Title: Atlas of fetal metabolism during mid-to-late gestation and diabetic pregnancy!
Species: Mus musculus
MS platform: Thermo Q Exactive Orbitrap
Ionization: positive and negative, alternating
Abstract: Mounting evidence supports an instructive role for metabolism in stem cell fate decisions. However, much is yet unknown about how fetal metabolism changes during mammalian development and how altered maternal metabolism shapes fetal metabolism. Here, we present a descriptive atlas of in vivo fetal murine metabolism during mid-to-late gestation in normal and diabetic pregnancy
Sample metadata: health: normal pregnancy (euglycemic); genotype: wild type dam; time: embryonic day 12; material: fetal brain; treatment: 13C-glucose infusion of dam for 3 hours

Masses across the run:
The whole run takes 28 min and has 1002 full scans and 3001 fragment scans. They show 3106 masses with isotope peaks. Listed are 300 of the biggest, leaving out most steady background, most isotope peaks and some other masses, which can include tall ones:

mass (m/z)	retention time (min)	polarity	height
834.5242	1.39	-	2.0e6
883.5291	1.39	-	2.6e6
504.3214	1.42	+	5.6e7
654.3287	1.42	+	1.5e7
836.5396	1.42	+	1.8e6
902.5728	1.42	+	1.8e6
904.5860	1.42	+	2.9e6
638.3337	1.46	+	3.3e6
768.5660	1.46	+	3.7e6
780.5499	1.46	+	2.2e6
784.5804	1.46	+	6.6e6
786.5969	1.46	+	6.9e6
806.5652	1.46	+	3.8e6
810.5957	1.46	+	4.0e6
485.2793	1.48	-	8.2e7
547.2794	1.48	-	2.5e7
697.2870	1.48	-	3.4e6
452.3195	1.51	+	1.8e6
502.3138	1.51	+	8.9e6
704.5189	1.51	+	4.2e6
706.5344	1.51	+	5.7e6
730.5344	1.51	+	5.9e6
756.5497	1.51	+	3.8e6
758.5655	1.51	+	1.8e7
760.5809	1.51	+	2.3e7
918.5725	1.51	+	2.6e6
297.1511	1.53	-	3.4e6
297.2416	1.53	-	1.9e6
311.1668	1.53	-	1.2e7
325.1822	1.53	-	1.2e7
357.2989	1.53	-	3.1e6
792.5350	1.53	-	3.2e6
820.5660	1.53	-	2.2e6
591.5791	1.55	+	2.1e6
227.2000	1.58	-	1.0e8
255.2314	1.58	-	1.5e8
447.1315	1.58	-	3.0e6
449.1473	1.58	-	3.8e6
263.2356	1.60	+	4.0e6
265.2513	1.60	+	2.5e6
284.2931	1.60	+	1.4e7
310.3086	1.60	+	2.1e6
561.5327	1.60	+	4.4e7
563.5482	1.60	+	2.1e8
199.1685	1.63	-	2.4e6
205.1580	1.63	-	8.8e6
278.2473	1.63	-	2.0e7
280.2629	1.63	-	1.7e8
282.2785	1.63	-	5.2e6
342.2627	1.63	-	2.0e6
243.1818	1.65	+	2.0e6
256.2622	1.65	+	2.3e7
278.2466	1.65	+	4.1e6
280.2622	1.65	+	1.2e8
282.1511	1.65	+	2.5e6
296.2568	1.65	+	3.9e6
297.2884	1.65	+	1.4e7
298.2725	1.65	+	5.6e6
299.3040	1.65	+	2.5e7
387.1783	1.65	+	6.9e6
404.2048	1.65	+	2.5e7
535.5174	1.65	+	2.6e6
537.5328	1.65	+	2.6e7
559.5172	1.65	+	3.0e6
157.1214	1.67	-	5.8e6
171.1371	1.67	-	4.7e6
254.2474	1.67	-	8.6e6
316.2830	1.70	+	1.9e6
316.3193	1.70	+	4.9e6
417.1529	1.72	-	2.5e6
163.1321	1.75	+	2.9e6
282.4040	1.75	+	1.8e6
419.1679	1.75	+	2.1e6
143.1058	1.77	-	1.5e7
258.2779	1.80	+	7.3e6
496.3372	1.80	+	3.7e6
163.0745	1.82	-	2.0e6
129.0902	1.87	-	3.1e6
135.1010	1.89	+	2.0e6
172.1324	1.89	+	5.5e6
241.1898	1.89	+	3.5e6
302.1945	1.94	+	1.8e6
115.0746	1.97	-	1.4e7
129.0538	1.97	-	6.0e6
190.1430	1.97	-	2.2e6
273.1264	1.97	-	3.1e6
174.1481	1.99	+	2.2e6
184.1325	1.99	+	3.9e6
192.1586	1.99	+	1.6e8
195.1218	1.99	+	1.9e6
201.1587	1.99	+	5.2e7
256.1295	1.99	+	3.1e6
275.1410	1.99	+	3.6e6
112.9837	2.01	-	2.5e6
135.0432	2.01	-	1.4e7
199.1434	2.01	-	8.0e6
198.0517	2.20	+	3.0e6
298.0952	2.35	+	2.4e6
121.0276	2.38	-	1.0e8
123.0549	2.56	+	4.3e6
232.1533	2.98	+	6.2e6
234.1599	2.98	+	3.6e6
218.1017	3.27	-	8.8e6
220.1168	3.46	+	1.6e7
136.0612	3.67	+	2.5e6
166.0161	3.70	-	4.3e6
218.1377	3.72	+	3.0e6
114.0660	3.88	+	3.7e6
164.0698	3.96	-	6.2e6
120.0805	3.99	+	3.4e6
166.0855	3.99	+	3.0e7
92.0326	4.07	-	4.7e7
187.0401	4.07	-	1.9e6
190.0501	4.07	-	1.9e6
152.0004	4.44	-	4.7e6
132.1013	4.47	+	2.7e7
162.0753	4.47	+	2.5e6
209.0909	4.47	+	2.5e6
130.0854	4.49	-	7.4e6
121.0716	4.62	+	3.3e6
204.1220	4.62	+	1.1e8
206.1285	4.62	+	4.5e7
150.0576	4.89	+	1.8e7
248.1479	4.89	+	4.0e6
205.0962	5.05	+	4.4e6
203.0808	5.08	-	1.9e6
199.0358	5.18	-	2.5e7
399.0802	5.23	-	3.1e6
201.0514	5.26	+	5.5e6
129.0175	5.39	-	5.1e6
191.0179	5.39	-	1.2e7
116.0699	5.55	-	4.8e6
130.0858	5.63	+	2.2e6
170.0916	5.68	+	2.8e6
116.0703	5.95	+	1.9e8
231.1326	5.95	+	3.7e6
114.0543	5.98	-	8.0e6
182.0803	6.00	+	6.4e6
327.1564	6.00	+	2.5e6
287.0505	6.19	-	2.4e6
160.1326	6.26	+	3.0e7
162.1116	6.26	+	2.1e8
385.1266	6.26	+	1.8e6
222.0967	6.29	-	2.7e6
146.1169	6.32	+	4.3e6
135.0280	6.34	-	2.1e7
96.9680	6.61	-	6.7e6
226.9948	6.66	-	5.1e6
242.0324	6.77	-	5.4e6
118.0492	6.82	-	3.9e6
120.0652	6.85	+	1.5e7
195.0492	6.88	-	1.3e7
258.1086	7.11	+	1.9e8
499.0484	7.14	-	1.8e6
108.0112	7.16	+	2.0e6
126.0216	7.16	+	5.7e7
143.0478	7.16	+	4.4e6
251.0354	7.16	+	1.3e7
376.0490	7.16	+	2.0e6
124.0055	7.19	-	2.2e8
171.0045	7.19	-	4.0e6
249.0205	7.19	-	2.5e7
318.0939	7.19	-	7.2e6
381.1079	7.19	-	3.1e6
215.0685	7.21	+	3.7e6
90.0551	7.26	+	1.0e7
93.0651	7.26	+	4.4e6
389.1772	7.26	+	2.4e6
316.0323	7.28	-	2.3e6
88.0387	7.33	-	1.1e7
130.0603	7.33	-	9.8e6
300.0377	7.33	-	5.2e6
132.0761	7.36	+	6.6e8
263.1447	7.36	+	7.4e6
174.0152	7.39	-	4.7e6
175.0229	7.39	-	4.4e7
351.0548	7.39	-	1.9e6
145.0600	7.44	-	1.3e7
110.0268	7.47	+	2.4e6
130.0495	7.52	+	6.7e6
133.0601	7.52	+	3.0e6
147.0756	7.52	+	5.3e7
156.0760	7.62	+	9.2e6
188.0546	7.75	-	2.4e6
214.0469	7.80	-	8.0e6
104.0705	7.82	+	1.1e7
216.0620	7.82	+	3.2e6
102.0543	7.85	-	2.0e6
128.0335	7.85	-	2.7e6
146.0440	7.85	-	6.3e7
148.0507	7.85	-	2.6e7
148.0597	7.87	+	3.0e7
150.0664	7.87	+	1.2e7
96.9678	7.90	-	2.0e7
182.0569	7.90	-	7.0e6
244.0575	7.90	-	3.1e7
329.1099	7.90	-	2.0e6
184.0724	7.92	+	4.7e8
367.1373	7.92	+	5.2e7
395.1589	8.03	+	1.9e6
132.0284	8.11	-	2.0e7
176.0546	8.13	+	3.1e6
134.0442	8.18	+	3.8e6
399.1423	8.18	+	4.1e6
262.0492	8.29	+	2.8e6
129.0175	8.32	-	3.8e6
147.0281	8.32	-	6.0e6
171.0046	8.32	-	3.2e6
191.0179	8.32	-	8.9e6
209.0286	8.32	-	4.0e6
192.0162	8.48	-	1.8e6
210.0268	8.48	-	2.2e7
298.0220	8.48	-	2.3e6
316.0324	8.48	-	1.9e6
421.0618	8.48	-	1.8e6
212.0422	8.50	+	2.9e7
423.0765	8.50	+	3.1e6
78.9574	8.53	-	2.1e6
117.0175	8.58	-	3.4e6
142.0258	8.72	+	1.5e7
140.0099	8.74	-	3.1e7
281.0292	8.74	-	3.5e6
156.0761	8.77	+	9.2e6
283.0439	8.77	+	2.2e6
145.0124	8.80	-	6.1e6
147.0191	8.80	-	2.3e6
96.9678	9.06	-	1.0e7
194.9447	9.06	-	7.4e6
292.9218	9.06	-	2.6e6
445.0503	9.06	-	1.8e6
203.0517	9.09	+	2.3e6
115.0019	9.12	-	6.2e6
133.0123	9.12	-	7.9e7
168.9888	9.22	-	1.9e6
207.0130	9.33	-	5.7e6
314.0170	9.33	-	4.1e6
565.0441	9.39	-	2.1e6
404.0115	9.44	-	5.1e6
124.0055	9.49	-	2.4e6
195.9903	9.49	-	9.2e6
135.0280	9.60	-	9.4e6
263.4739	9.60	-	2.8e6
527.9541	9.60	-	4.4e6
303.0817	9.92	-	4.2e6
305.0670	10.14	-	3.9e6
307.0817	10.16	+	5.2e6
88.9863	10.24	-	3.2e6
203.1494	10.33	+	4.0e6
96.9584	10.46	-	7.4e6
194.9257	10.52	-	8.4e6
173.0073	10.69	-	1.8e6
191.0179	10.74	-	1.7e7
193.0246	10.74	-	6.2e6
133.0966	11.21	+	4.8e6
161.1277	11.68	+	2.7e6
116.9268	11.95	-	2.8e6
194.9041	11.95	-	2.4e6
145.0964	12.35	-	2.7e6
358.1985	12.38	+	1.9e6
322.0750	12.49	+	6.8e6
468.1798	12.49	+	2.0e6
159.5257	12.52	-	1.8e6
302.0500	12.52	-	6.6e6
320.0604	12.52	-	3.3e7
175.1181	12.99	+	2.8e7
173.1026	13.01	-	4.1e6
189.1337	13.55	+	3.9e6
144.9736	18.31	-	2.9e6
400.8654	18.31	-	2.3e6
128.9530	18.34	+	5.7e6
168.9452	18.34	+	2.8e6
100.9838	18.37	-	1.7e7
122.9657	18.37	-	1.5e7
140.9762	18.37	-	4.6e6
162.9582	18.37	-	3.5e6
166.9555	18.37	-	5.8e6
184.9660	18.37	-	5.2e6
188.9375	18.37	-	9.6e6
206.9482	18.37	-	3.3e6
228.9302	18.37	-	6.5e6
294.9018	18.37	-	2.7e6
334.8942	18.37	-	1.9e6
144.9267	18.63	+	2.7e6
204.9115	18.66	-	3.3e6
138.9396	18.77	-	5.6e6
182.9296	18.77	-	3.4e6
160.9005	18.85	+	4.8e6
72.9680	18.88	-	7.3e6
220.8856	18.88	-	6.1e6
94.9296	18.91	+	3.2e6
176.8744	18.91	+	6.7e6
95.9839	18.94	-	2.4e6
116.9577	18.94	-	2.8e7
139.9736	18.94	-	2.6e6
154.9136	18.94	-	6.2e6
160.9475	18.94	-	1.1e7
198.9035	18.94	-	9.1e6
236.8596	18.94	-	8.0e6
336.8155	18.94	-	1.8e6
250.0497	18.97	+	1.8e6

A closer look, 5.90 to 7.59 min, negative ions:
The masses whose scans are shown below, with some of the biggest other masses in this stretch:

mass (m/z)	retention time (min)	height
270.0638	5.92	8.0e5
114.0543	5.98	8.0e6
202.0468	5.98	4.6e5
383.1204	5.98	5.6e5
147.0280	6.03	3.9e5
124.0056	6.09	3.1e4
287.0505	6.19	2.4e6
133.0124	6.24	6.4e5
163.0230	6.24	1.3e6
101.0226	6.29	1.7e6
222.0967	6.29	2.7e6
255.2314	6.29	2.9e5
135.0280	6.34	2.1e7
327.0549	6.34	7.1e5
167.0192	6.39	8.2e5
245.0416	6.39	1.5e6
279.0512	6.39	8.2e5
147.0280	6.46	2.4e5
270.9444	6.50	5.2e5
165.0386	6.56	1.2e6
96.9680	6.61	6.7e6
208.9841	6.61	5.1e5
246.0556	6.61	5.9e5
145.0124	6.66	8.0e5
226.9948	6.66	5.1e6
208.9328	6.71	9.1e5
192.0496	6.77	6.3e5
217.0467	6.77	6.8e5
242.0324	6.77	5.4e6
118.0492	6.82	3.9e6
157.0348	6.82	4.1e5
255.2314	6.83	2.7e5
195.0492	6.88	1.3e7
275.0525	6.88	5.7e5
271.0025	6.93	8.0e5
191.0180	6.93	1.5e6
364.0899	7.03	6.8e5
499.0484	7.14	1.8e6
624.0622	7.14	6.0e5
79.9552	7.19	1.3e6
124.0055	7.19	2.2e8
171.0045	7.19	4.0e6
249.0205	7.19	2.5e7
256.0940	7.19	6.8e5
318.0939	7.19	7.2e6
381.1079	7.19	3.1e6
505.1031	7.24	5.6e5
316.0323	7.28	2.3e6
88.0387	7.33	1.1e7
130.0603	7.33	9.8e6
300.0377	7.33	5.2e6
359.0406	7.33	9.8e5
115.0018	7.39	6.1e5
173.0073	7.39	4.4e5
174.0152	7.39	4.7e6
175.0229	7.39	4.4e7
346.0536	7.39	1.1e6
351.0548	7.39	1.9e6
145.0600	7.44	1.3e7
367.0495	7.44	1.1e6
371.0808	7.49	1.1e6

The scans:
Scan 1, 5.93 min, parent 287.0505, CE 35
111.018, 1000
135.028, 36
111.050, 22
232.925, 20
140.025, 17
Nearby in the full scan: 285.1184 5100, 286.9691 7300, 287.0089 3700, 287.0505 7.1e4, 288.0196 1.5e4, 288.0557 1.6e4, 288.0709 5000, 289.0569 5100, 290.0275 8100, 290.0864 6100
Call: Best ion formula, uncertain: C10H11N2O8-.

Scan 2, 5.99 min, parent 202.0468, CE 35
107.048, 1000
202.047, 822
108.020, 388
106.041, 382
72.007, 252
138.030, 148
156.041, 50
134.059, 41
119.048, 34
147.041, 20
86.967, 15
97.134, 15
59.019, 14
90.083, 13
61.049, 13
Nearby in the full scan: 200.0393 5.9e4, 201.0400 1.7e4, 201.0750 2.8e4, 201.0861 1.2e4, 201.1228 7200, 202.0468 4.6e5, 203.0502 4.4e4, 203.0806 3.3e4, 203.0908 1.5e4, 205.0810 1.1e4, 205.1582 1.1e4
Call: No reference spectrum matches. Tentative formulas, best first: C6H8N3O5- 0.32. Neutral losses: CH2O2 + H2O to 138.030. By mass alone: 138.030 C5H4N3O2-, 108.020 C4H2N3O-.

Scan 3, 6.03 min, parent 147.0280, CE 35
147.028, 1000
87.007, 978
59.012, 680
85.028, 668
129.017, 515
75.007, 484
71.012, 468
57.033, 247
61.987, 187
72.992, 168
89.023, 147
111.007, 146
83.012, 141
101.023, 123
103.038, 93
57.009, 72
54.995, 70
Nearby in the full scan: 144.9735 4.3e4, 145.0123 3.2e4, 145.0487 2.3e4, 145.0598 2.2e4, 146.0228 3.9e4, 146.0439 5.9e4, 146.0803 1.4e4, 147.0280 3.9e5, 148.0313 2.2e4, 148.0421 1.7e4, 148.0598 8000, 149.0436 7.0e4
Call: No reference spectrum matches. No formula scored well. Neutral losses: H2O to 129.017, 2 H2O to 111.007, C2H4O2 to 87.007, CH2O2 + H2O to 83.012.

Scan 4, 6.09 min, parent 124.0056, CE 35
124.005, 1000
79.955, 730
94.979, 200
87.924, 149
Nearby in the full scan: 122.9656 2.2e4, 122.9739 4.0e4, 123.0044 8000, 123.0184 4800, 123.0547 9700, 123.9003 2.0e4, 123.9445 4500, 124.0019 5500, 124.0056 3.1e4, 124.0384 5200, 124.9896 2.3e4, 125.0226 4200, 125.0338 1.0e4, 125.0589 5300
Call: Likely inorganic or metal-containing ion. A better scan would help confirm this. The spectrum may be mixed.

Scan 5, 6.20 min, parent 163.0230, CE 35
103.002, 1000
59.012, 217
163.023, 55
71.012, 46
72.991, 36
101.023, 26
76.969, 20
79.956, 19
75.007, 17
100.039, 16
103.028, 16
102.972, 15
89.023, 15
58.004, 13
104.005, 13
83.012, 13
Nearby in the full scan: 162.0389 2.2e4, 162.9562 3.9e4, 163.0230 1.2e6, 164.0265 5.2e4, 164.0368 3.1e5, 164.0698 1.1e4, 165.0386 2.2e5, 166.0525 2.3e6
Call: The ion is C5H7O6-. Some main peaks are unassigned, so the spectrum may be mixed.

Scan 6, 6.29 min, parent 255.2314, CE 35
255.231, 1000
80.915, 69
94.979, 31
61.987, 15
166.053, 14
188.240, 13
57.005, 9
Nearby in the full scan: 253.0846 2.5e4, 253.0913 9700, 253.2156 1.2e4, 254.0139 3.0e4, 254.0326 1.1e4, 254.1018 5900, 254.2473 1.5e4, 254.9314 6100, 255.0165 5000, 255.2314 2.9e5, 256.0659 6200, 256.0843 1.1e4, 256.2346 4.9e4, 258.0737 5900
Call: The ion is C16H31O2-.

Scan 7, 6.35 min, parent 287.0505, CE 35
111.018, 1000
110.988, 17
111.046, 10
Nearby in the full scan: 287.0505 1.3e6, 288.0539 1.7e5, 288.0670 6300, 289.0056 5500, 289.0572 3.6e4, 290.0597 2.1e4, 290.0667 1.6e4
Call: Best ion formula, uncertain: C10H11N2O8-.

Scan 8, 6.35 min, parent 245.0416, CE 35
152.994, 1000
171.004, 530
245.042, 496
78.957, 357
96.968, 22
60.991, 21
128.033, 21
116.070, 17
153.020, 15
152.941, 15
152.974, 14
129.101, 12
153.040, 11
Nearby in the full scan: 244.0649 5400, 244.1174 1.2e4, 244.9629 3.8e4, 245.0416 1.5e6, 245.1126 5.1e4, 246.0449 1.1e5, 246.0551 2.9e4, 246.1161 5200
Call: Best ion formula, uncertain: C6H14O8P-. The call may need more than this one scan. Some main peaks are unassigned, so the spectrum may be mixed.

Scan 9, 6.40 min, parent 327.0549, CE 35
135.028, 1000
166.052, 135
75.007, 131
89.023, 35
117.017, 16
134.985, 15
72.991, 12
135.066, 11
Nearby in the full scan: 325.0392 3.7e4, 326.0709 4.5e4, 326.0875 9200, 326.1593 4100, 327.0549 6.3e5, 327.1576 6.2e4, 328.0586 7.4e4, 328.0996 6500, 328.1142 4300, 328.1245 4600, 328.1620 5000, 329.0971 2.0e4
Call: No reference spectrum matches. Tentative formulas, best first: C11H11N4O8- 0.11.

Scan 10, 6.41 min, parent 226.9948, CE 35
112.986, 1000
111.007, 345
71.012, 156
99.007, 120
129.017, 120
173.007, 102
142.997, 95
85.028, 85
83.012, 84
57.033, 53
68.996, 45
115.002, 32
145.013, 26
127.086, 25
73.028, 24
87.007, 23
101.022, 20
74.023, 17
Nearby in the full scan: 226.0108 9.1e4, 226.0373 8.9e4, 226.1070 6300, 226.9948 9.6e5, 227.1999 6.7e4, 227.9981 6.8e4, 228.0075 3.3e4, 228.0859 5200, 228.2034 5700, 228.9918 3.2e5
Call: Best ion formula, uncertain: C6H8ClO7-. Another ion of the same compound would help confirm this. Some main peaks are unassigned, so the spectrum may be mixed.

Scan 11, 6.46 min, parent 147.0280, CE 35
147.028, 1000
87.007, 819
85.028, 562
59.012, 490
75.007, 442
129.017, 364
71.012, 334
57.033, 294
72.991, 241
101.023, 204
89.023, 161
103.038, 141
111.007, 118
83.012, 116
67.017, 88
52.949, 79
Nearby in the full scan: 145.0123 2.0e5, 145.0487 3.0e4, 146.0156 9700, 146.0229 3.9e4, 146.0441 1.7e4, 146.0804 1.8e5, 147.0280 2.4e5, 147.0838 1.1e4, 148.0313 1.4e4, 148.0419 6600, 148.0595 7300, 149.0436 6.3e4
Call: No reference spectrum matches. No formula scored well. Neutral losses: H2O to 129.017, CO2 to 103.038, CH2O2 to 101.023, C2H4O2 to 87.007.

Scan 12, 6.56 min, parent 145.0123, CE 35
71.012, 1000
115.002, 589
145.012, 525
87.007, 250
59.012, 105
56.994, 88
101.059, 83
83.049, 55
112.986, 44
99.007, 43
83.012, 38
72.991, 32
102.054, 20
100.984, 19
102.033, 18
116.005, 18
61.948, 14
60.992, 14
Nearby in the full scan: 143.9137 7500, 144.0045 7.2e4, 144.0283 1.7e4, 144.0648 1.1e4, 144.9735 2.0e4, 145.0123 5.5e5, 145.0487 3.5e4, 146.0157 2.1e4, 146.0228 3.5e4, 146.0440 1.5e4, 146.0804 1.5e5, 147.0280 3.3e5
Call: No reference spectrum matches. No formula scored well. Neutral losses: CH2O to 115.002, C2H2O3 to 71.012, C3H2O3 to 59.012.

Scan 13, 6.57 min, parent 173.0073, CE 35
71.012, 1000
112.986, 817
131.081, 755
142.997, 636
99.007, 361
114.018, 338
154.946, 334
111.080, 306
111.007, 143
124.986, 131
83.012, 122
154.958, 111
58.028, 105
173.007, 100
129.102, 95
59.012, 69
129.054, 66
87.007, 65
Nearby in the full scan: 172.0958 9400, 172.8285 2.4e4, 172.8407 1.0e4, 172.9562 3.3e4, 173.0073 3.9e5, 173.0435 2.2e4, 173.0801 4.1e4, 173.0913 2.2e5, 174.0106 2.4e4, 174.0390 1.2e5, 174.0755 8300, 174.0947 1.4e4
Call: The ion is C6H5O6-. A better scan would help confirm this. Some main peaks are unassigned, so the spectrum may be mixed.

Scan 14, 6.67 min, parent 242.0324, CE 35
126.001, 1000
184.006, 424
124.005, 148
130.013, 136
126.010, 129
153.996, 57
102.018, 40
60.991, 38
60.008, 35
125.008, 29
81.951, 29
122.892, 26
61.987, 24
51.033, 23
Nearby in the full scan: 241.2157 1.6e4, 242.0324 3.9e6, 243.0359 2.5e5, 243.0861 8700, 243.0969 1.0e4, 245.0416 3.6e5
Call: Probably not a sample metabolite as such: iron adduct ion, FeC6H15N2O3Na-.

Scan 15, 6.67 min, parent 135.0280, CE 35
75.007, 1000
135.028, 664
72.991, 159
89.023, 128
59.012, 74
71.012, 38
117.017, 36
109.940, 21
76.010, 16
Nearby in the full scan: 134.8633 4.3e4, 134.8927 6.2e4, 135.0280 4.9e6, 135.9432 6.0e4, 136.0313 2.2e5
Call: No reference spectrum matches. No formula scored well. Neutral losses: CH2O2 to 89.023, C2H4O2 to 75.007.

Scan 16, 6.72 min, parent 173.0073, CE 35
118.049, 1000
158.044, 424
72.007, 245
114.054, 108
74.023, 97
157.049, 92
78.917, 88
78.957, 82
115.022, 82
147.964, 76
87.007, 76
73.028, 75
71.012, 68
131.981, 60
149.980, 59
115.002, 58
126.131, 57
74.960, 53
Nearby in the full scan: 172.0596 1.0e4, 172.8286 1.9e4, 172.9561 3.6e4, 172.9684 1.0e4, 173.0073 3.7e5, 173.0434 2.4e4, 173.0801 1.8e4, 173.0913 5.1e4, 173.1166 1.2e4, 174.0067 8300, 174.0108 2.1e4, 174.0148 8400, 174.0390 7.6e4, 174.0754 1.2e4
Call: The ion is C6H5O6-. A better scan would help confirm this. Some main peaks are unassigned, so the spectrum may be mixed.

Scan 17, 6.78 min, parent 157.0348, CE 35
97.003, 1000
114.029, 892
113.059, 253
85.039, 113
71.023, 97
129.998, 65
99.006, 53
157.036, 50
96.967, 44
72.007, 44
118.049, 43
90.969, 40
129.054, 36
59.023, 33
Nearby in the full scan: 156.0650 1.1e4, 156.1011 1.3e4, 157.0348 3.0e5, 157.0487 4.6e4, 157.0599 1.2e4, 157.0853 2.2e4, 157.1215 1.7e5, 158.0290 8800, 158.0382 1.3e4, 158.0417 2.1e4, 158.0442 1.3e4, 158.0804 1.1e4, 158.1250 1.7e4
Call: Best ion formula, uncertain: C4H5N4O3-. The call may need more than this one scan. Some main peaks are unassigned, so the spectrum may be mixed.

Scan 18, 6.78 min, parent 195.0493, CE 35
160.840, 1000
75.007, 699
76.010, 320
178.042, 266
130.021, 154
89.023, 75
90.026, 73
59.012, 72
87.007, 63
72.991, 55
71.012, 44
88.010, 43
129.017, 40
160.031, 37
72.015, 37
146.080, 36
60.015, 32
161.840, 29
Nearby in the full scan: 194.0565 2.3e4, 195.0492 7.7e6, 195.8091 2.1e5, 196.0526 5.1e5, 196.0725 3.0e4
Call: The ion is C6H11O7-. Some main peaks are unassigned, so the spectrum may be mixed.

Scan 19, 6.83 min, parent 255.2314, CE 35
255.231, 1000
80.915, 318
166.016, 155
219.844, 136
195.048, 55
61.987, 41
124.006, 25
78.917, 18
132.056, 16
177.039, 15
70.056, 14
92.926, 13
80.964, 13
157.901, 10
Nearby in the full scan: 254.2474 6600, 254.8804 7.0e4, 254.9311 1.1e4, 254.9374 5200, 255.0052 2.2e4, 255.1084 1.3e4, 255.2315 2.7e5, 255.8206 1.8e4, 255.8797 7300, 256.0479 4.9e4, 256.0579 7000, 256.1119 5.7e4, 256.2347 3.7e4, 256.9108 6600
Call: Best ion formula, uncertain: C16H31O2-.

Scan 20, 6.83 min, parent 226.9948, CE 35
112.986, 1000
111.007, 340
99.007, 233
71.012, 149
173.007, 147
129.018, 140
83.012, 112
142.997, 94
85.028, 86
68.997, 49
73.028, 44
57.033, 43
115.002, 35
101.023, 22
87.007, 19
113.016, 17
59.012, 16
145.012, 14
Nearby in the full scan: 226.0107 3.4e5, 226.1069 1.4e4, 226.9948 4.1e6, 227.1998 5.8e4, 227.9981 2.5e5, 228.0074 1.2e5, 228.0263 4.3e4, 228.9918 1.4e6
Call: Best ion formula, uncertain: C6H8ClO7-. Another ion of the same compound would help confirm this. Some main peaks are unassigned, so the spectrum may be mixed.

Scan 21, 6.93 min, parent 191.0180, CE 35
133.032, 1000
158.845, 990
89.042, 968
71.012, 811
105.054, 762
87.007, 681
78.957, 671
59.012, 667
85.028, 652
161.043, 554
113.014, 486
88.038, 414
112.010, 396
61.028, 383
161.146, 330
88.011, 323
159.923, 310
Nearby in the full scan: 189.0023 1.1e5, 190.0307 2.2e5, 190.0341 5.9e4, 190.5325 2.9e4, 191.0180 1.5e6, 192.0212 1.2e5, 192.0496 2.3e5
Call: The ion is C6H7O7-. A better scan would help confirm this. Some main peaks are unassigned, so the spectrum may be mixed.

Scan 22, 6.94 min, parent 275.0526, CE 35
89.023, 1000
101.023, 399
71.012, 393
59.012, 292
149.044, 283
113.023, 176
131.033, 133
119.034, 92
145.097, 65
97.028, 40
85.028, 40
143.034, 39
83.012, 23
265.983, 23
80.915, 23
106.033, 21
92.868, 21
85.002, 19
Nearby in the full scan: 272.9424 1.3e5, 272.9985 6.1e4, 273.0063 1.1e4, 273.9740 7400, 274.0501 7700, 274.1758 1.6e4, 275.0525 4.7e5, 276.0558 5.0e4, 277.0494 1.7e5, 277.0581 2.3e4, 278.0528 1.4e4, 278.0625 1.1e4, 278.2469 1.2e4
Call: Best ion formula, uncertain: C8H16ClO8-. Some main peaks are unassigned, so the spectrum may be mixed.

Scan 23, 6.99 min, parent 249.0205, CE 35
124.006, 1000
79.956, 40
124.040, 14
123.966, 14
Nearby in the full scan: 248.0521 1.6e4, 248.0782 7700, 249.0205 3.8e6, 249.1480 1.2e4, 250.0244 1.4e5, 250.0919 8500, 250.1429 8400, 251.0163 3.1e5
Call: Best ion formula, uncertain: C4H13N2O6S2-. Some main peaks are unassigned, so the spectrum may be mixed.

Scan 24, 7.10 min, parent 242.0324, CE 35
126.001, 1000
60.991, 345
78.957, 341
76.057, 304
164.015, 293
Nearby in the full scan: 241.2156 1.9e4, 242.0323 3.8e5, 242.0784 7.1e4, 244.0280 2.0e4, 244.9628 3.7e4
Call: Best ion formula, uncertain: C6H12NO7S-. A better scan would help confirm this.
Annotated peaks:
126.001: C5H4NOS-
Candidates, with the chance of each:
O=C(NCCS(=O)(=O)O)C(O)C(O)CO as [M-H]- (in silico) 7%
N-Glycolyltaurine, O=C(CO)NCCS(=O)(=O)O as [M+CH3COO]- 4%
none of these 89%

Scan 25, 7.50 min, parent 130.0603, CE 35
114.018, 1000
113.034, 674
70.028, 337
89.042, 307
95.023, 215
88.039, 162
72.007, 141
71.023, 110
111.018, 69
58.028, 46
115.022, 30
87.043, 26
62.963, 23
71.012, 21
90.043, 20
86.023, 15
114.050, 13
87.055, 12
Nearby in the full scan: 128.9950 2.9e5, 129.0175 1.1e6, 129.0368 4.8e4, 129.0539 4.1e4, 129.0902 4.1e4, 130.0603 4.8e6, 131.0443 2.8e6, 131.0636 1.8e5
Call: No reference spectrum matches. No formula scored well. Neutral losses: NH3 to 113.034, H2O + NH3 to 95.023.

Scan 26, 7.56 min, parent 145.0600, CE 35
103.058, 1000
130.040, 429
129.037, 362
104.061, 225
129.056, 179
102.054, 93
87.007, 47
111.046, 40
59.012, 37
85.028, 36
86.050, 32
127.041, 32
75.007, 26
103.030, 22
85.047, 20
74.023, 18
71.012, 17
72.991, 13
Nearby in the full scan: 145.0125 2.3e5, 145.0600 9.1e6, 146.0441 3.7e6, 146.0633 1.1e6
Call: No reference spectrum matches. No formula scored well.

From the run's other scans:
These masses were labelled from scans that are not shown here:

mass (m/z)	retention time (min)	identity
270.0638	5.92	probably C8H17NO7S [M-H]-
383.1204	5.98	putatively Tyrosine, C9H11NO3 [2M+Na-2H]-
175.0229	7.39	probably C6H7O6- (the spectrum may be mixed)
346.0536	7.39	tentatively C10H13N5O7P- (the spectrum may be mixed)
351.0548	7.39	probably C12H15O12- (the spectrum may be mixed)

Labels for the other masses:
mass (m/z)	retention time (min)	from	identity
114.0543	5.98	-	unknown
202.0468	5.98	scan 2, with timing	probably [M+Na-2H]- of the molecule that gives 383.1204 (putatively Tyrosine)
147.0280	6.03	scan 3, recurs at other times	unknown (perhaps background, or a peak's tail)
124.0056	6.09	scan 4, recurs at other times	probably an inorganic or metal-containing ion (perhaps background, or a peak's tail)
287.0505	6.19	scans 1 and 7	tentatively C10H11N2O8-
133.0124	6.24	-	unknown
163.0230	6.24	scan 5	probably C5H7O6- (the spectrum may be mixed)
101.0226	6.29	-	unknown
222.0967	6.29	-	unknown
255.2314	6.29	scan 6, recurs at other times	probably C16H31O2- (perhaps background, or a peak's tail)
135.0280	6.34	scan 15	unknown
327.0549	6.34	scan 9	unknown
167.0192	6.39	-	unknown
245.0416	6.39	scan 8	tentatively C6H14O8P- (the spectrum may be mixed)
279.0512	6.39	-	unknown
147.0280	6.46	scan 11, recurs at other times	unknown (perhaps background, or a peak's tail)
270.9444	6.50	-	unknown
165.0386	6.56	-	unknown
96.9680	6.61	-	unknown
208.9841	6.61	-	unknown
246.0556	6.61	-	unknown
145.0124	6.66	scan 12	unknown
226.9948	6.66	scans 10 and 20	tentatively C6H8ClO7- (the spectrum may be mixed)
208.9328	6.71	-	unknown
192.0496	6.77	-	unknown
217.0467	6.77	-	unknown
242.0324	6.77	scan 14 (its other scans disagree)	probably an iron adduct ion
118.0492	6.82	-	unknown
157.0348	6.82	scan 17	tentatively C4H5N4O3- (the spectrum may be mixed)
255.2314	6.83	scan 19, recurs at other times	tentatively C16H31O2- (perhaps background, or a peak's tail)
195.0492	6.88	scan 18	probably C6H11O7- (the spectrum may be mixed)
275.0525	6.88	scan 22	tentatively C8H16ClO8- (the spectrum may be mixed)
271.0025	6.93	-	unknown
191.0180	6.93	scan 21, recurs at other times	probably C6H7O7- (the spectrum may be mixed) (perhaps background, or a peak's tail)
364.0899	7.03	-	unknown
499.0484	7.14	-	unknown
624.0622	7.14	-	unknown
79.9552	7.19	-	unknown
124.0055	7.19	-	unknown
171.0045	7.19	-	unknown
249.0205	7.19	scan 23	tentatively C4H13N2O6S2- (the spectrum may be mixed)
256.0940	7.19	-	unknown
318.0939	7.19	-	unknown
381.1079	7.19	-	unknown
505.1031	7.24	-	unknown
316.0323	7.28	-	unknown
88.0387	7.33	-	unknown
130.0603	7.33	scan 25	unknown
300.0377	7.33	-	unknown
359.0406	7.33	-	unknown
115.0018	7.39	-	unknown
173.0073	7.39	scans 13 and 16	probably C6H5O6- (the spectrum may be mixed)
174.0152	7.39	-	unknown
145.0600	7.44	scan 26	unknown
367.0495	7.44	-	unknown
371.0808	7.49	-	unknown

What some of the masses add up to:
- At 5.98 min, 2 masses probably come from one molecule, putatively Tyrosine (C9H11NO3): 383.1204 [2M+Na-2H]- and 202.0468 [M+Na-2H]-.